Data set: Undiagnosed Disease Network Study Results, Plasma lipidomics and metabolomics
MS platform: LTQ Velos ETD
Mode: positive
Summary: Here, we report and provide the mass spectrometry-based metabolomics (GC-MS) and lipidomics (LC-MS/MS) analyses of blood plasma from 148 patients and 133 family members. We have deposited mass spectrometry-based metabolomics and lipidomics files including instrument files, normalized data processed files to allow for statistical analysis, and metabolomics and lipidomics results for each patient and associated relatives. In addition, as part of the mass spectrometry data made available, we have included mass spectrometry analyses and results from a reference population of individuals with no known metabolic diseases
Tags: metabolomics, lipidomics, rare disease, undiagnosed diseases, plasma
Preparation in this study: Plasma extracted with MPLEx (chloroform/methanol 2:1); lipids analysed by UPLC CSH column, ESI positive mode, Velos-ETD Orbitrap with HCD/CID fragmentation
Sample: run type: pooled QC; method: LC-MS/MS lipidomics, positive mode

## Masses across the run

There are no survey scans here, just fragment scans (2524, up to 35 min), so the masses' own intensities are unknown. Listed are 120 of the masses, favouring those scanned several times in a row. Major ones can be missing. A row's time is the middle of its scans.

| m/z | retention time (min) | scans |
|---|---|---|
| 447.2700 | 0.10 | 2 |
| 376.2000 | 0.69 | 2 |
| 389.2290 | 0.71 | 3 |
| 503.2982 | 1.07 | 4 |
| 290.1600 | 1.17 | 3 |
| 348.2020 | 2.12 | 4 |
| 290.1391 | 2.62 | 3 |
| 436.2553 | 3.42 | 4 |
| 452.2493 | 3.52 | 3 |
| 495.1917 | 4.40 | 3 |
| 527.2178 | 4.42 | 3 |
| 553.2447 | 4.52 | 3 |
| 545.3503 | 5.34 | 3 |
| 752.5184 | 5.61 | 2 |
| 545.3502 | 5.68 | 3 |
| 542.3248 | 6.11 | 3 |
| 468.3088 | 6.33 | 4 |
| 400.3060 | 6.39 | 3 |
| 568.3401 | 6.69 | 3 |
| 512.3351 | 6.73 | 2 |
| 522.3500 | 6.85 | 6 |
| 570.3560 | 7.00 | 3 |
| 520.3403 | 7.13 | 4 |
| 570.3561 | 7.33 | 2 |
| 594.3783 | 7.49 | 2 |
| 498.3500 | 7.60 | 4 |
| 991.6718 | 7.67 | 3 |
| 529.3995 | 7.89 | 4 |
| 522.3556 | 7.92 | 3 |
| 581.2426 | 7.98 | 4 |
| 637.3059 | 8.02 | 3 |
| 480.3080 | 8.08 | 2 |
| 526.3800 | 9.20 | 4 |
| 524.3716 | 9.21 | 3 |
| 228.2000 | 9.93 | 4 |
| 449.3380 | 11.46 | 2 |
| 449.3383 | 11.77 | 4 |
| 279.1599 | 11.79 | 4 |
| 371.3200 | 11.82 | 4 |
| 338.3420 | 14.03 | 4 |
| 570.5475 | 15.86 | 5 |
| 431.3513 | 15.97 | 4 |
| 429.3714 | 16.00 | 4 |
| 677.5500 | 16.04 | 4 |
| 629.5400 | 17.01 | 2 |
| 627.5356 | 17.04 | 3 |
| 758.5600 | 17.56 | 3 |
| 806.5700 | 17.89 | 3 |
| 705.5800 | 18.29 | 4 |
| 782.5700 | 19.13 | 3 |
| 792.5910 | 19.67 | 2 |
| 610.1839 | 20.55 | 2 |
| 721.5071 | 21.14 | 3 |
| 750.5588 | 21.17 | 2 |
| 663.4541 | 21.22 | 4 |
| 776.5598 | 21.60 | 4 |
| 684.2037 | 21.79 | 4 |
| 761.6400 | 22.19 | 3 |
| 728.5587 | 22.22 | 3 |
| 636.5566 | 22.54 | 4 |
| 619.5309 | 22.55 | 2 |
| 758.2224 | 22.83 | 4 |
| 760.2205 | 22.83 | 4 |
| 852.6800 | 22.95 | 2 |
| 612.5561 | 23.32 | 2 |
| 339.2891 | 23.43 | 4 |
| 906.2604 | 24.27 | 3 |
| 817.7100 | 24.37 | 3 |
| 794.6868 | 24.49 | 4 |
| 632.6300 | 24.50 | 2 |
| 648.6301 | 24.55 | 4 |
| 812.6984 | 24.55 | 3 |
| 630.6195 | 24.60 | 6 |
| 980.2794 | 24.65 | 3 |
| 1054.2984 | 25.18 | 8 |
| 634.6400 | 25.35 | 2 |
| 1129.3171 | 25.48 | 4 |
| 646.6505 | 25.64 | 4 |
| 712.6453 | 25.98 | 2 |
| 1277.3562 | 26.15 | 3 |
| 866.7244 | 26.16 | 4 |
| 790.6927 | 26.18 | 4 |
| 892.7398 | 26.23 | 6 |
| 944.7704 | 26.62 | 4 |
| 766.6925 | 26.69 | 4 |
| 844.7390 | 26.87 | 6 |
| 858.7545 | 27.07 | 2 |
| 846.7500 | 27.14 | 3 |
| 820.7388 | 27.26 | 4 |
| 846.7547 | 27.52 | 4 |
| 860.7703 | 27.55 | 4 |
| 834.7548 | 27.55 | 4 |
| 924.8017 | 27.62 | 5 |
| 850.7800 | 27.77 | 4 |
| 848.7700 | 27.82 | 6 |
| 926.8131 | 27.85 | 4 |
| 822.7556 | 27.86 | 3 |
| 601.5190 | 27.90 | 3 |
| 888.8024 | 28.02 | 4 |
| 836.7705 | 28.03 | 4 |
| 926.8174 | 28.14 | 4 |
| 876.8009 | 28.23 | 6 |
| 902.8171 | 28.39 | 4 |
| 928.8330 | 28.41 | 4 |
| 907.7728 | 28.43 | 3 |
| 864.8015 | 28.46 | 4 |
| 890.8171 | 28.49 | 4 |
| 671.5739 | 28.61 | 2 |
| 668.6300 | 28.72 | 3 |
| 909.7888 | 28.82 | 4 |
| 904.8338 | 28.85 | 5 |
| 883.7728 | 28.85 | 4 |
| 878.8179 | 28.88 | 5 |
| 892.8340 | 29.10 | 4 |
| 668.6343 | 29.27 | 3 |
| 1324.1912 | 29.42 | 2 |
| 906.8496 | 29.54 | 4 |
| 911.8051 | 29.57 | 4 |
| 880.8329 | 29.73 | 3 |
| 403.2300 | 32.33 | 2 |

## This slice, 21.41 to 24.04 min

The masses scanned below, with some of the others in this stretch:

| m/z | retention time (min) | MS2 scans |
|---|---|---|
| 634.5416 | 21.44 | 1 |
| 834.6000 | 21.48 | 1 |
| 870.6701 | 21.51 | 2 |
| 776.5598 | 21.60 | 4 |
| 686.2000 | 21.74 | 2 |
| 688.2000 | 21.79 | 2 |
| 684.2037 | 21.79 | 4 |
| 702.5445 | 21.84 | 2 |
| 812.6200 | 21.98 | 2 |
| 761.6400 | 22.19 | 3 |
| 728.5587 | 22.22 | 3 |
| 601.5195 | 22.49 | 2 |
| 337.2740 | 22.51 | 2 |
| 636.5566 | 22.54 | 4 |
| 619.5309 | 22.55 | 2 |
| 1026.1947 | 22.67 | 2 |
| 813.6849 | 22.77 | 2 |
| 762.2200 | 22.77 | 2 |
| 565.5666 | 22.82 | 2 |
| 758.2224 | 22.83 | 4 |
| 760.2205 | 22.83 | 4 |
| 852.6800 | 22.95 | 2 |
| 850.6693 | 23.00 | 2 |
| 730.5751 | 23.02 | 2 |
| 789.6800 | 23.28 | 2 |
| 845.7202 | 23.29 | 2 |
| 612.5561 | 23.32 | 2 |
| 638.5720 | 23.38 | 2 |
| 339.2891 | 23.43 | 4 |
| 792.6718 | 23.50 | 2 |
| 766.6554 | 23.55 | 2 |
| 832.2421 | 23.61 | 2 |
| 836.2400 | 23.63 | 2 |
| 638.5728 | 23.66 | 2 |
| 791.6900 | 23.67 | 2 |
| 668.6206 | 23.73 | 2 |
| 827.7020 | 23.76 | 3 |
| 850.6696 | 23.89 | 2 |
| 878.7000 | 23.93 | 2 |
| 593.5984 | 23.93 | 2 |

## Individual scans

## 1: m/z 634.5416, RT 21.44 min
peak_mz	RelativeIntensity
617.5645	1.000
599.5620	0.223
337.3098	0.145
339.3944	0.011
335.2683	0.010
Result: Ion formula probably C39H72NO5+. Much of the strong signal is not assigned to this ion.

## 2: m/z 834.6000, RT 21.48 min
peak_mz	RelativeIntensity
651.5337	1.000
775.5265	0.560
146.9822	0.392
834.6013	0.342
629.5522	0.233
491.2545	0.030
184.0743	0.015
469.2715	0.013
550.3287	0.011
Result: Ion formula probably C46H86NNaO8P+. Estimated probability 0.59. Likely class: Glycerophospholipids.
Peak formulas, by exact mass:
- 146.9822 = C2H5NaO4P+
- 775.5265 = C43H77NaO8P+ (loss of C3H9N)
- 834.6013 = C46H86NNaO8P+ precursor

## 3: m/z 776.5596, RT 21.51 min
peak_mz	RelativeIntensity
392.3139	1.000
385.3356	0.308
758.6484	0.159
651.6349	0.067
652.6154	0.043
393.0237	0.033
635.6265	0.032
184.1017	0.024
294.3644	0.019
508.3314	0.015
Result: Ion formula probably C45H79NO7P+. A better scan would help confirm this.

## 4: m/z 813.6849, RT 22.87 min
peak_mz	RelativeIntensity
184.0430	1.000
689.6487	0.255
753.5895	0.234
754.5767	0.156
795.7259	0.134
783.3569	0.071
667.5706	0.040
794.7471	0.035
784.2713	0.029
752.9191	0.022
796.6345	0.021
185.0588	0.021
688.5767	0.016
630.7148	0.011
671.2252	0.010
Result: Likely the lipid SM 42:2;O2 (C47H93N2O6P, [M+H]+). A better scan would help confirm this. Estimated probability 0.83.

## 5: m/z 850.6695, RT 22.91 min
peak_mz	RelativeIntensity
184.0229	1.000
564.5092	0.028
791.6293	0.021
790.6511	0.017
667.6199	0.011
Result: Ion formula probably C50H93NO7P+. A better scan would help confirm this.

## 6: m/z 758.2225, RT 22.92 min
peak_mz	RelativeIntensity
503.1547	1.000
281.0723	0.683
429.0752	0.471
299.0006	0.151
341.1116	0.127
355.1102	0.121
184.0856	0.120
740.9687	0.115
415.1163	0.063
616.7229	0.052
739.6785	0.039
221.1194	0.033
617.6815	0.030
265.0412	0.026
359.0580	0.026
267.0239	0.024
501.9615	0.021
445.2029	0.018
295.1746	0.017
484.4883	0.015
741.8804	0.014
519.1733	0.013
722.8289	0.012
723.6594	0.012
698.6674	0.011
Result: Likely siloxane background ion. A better scan would help confirm this. Estimated probability 0.93.

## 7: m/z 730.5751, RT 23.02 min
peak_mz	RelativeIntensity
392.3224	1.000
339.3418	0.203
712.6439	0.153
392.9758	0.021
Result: The ion is C41H81NO7P+. Estimated probability 0.97. Likely class: Glycerophospholipids. A better scan would help confirm this.

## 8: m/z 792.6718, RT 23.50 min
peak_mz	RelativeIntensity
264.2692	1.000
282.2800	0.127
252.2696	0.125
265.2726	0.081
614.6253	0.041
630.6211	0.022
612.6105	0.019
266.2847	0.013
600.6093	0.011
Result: Likely the lipid HexCer 42:2;O2 (C48H91NO8, [M+H-H2O]+). Estimated probability 0.82.
Peak formulas, by exact mass:
- 252.2696 = C17H34N+
- 264.2692 = C18H34N+
- 282.2800 = C18H36NO+
- 614.6253 = C42H80NO+

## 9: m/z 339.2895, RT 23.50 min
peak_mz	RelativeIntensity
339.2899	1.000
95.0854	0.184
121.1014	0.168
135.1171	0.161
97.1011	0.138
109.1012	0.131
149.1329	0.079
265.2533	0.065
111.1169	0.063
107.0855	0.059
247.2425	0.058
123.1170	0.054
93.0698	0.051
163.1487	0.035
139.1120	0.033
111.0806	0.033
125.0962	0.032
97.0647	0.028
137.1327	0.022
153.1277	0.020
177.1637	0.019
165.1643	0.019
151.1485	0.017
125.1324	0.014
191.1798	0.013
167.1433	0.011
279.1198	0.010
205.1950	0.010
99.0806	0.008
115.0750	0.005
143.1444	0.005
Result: Ion C21H39O3+, likely [M+H-H2O]+ of C21H40O4; structure open. Estimated probability 0.84.
Peak formulas, by exact mass:
- 93.0698 = C7H9+
- 95.0854 = C7H11+
- 97.0647 = C6H9O+
- 97.1011 = C7H13+
- 99.0806 = C6H11O+
- 107.0855 = C8H11+
- 109.1012 = C8H13+
- 111.0806 = C7H11O+
- 111.1169 = C8H15+
- 121.1014 = C9H13+
- 123.1170 = C9H15+
- 125.0962 = C8H13O+
- 125.1324 = C9H17+
- 135.1171 = C10H15+
- 137.1327 = C10H17+
- 139.1120 = C9H15O+
- 149.1329 = C11H17+
- 151.1485 = C11H19+
- 153.1277 = C10H17O+
- 163.1487 = C12H19+
- 165.1643 = C12H21+
- 167.1433 = C11H19O+
- 177.1637 = C13H21+
- 191.1798 = C14H23+
- 205.1950 = C15H25+
- 247.2425 = C18H31+ (loss of C3H8O3)
- 265.2533 = C18H33O+ (loss of C3H6O2)
- 339.2899 = C21H39O3+ precursor

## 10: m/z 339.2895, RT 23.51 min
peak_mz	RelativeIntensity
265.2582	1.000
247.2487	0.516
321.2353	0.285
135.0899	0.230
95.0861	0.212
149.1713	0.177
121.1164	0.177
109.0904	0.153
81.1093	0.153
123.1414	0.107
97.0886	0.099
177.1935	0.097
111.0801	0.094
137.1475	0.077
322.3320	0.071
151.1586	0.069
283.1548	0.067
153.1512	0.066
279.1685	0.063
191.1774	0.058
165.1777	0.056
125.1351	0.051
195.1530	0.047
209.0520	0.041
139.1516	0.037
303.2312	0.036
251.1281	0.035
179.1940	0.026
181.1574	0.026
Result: Ion C21H39O3+, likely [M+H]+ of C21H38O3; structure open.

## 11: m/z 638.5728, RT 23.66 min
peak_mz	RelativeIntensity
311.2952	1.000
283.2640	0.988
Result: Ion formula probably C39H76NO5+.
Peak formulas, by exact mass:
- 283.2640 = C18H35O2+
- 311.2952 = C20H39O2+

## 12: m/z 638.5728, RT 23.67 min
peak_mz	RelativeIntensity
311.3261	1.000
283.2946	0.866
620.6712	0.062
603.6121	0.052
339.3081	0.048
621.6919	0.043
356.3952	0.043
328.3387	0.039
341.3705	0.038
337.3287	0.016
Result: Ion formula probably C39H76NO5+. A better scan would help confirm this. Much of the strong signal is not assigned to this ion.

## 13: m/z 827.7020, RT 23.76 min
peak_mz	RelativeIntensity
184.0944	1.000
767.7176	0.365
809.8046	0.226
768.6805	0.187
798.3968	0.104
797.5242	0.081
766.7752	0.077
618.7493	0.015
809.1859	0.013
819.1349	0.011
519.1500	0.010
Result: Ion formula probably C48H96N2O6P+.

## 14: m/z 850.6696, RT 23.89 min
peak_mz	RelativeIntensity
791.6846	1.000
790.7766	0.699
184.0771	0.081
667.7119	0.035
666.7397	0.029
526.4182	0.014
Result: The ion is C50H93NO7P+. A better scan would help confirm this. Much of the strong signal is not assigned to this ion.

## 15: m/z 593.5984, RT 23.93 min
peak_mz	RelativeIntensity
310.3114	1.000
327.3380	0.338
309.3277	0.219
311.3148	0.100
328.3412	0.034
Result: [M+H]+ of C38H76N2O2; probably CCCCCCCCCCCCCCCCCC(=O)NCCNC(=O)CCCCCCCCCCCCCCCCC or a near isomer. Estimated probability 0.75.
Peak formulas, by exact mass:
- 309.3277 = C20H41N2+
- 310.3114 = C20H40NO+
- 327.3380 = C20H43N2O+

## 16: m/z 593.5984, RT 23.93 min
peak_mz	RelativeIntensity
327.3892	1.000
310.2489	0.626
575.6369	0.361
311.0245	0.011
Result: Ion formula probably C38H77N2O2+. A better scan would help confirm this.

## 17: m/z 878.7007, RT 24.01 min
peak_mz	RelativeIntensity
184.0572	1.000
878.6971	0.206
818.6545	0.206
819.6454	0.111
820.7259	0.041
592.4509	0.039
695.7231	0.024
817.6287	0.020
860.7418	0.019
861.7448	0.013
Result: Ion formula probably C52H97NO7P+. A better scan would help confirm this.

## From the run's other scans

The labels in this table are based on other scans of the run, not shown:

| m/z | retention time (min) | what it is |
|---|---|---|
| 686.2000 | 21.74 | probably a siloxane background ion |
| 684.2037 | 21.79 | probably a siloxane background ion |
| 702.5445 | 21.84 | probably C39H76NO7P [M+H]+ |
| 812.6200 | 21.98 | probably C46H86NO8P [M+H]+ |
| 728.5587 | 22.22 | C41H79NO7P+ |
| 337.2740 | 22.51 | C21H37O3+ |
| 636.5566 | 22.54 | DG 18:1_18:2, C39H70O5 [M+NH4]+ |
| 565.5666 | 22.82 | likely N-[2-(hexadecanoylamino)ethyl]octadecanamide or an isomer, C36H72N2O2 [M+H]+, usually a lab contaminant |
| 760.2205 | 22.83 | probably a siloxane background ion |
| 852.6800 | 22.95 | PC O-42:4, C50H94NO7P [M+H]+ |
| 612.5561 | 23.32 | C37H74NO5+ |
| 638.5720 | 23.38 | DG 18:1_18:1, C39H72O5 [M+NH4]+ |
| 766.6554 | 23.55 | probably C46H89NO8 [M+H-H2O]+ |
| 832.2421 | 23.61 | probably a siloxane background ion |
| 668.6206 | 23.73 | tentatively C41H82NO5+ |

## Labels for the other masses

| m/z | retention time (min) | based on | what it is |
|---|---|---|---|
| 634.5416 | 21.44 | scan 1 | tentatively C39H72NO5+ (the spectrum may be mixed) |
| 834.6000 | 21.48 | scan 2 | tentatively C46H86NNaO8P+ |
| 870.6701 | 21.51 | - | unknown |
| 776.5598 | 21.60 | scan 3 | tentatively C45H79NO7P+ |
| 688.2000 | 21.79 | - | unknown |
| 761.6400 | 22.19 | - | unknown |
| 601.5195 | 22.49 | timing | probably [M+H-H2O]+ of the molecule that gives 636.5566 (DG 18:1_18:2) |
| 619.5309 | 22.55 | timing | probably [M+H]+ of the molecule that gives 636.5566 (DG 18:1_18:2) |
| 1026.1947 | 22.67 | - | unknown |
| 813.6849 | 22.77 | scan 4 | likely SM 42:2;O2, C47H93N2O6P [M+H]+ |
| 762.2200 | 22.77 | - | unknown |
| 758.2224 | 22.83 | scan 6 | probably a siloxane background ion |
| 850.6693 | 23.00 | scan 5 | tentatively C50H93NO7P+ |
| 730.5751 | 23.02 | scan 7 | probably C41H81NO7P+ |
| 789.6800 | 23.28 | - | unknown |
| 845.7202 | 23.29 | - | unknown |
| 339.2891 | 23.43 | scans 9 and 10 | probably C21H40O4 [M+H-H2O]+ |
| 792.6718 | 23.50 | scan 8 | likely HexCer 42:2;O2, C48H91NO8 [M+H-H2O]+ |
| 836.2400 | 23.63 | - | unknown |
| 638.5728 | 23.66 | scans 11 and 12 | tentatively C39H76NO5+ |
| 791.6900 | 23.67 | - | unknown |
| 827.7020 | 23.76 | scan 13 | tentatively C48H96N2O6P+ |
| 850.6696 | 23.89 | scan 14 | probably C50H93NO7P+ (the spectrum may be mixed) |
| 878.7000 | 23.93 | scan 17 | tentatively C52H97NO7P+ |
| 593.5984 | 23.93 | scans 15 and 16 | likely CCCCCCCCCCCCCCCCCC(=O)NCCNC(=O)CCCCCCCCCCCCCCCCC or an isomer, C38H76N2O2 [M+H]+, usually a lab contaminant |

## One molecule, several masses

- At 22.54 min, 3 masses probably come from one molecule, DG 18:1_18:2 (C39H70O5): 636.5566 [M+NH4]+, 619.5309 [M+H]+ and 601.5195 [M+H-H2O]+.